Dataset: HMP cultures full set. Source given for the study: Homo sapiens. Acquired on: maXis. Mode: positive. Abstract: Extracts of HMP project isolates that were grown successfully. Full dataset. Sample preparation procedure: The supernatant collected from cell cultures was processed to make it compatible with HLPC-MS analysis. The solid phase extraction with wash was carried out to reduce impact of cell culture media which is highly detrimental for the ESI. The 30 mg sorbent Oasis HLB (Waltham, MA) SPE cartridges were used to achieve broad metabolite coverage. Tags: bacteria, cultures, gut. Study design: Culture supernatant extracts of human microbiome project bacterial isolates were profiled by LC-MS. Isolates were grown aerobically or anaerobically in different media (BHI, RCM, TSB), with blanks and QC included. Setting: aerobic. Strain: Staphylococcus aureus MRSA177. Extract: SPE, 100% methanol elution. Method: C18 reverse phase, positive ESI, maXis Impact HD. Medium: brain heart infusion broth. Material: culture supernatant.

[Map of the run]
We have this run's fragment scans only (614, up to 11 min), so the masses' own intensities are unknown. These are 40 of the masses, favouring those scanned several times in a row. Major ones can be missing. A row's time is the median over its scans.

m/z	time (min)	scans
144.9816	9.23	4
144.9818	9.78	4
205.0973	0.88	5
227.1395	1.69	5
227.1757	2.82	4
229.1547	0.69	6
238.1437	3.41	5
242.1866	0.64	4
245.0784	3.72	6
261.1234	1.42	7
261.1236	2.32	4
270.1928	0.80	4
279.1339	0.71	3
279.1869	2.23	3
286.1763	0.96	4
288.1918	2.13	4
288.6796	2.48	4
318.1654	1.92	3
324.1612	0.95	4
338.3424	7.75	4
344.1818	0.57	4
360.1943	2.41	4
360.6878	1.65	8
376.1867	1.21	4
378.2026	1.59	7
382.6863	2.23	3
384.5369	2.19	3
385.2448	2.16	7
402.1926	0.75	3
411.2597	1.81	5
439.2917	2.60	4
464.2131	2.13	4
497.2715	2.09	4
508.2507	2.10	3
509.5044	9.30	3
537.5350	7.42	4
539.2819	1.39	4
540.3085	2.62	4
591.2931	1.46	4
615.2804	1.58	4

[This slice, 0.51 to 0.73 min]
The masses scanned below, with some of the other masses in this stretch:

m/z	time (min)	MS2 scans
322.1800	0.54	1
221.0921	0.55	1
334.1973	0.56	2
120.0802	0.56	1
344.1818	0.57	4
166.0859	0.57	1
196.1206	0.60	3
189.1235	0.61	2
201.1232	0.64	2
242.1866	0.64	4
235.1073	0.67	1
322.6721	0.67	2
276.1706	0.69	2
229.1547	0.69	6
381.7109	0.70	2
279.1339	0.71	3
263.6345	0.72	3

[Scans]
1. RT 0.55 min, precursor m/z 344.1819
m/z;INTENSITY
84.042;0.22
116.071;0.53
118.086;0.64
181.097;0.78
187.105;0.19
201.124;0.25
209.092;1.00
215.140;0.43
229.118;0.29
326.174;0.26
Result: Tentatively Glu-Val-Pro, CC(C)C(NC(=O)C(N)CCC(=O)O)C(=O)N1CCCC1C(=O)O or a related isomer (C15H25N3O6, [M+H]+). Class: Carboxylic acids and derivatives.
Peaks:
116.071 C5H10NO2+
118.086 C5H12NO2+
181.097 C9H13N2O2+
201.124 C9H17N2O3+
209.092 C10H13N2O3+
215.140 C13H17N3+•
229.118 C10H17N2O4+

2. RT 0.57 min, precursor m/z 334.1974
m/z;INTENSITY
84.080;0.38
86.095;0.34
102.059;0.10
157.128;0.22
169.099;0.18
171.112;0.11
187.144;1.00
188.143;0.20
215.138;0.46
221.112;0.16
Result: C14H28N3O6+; most likely C14H27N3O6 as [M+H]+. No structure assigned. This scan alone may not settle the call.
Peaks:
84.080 C5H10N+
86.095 C5H12N+
171.112 C8H15N2O2+
187.144 C9H19N2O2+
188.143 C13H18N+
215.138 C10H19N2O3+
221.112 C8H17N2O5+

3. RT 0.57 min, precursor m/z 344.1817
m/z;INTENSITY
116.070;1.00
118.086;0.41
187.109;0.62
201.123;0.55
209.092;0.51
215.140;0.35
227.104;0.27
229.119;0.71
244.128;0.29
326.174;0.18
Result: Tentatively Glu-Val-Pro, CC(C)C(NC(=O)C(N)CCC(=O)O)C(=O)N1CCCC1C(=O)O or a related isomer (C15H25N3O6, [M+H]+).
Structure candidates for C15H25N3O6 [M+H]+, most likely first:
Glu-Val-Pro, CC(C)C(NC(=O)C(N)CCC(=O)O)C(=O)N1CCCC1C(=O)O, p=0.36
Val-Glu-Pro, CC(C)C(N)C(=O)NC(CCC(=O)O)C(=O)N1CCCC1C(=O)O, p=0.03
something else, p=0.61
Peaks:
116.070 C5H10NO2+
118.086 C5H12NO2+
187.109 C8H15N2O3+
201.123 C9H17N2O3+
209.092 C10H13N2O3+
215.140 C13H17N3+•
227.104 C10H15N2O4+
229.119 C10H17N2O4+
244.128 C10H18N3O4+

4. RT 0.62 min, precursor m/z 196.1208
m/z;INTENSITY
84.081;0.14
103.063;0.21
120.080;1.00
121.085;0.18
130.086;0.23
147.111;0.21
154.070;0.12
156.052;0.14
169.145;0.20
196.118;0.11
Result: Unknown.

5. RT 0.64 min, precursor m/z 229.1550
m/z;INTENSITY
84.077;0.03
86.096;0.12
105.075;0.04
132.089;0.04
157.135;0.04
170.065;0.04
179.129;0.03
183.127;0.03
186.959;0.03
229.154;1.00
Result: Best ion formula, uncertain: C11H21N2O3+. This scan alone may not settle the call.

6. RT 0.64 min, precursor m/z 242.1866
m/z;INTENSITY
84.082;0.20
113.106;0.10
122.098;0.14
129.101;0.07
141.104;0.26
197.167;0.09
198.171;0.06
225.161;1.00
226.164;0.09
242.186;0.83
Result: Best ion formula, uncertain: C12H24N3O2+. This scan alone may not settle the call.

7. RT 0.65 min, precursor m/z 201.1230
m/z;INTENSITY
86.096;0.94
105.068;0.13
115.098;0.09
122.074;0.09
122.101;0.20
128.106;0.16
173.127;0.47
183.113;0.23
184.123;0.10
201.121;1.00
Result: C9H17N2O3+; most likely C9H16N2O3 as [M+H]+. No structure assigned.
Structure candidates for C9H16N2O3 [M+H]+, most likely first:
CC(C)CC1N=C(O)C(CO)N=C1O, p=0.35
Cyclo-(Ile-Ser), CCC(C)C1NC(=O)C(CO)NC1=O, p=0.20
5,5-diethyl-3-(2-hydroxyethyl)imidazolidine-2,4-dione, CCC1(CC)NC(=O)N(CCO)C1=O, p=0.03
something else, p=0.42
Peaks:
86.096 C5H12N+
128.106 C7H14NO+ (C2H3NO2 lost)
183.113 C9H15N2O2+ (H2O lost)
201.121 precursor

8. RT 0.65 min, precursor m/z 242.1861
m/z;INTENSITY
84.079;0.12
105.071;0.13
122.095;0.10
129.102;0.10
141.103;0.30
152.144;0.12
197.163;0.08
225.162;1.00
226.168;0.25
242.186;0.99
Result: Best ion formula, uncertain: C12H24N3O2+. This scan alone may not settle the call.

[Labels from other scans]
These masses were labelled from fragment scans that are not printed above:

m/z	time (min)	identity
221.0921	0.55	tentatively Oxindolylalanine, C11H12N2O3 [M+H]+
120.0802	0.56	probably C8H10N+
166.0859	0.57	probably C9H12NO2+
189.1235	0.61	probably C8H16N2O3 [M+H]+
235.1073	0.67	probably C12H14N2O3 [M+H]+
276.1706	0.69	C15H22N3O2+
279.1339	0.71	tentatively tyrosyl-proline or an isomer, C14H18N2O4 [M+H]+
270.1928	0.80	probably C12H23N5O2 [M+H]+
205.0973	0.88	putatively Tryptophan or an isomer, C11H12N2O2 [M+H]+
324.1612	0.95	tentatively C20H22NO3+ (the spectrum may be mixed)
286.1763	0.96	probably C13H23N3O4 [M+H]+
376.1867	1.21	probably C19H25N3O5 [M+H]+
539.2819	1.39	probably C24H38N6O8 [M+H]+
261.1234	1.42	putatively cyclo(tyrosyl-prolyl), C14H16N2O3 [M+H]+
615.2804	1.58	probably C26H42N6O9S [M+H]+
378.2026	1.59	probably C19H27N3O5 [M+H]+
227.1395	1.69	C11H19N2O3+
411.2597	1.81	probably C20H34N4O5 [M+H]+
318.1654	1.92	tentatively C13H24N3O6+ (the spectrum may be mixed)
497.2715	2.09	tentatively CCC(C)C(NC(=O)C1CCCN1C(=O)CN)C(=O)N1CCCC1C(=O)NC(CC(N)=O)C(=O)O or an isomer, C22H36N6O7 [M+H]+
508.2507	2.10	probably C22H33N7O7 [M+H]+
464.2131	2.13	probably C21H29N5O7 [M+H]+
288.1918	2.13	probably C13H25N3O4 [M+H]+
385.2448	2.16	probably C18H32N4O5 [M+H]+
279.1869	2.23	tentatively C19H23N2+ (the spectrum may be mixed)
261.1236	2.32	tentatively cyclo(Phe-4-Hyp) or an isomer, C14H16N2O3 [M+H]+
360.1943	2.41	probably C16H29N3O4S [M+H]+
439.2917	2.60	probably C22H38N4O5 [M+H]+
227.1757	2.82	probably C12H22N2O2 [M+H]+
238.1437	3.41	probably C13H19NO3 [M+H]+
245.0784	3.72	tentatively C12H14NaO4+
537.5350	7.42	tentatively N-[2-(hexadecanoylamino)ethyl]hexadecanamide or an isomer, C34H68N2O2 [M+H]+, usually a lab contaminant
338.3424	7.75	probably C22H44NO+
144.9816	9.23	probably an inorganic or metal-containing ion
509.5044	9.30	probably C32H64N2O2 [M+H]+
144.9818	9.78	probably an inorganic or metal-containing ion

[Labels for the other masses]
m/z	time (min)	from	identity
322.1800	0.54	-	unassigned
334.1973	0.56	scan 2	probably C14H27N3O6 [M+H]+
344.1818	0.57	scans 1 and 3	tentatively Glu-Val-Pro or an isomer, C15H25N3O6 [M+H]+
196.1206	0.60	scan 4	unassigned
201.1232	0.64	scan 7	probably C9H16N2O3 [M+H]+
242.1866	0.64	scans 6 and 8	tentatively C12H24N3O2+
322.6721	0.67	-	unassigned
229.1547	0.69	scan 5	tentatively C11H21N2O3+
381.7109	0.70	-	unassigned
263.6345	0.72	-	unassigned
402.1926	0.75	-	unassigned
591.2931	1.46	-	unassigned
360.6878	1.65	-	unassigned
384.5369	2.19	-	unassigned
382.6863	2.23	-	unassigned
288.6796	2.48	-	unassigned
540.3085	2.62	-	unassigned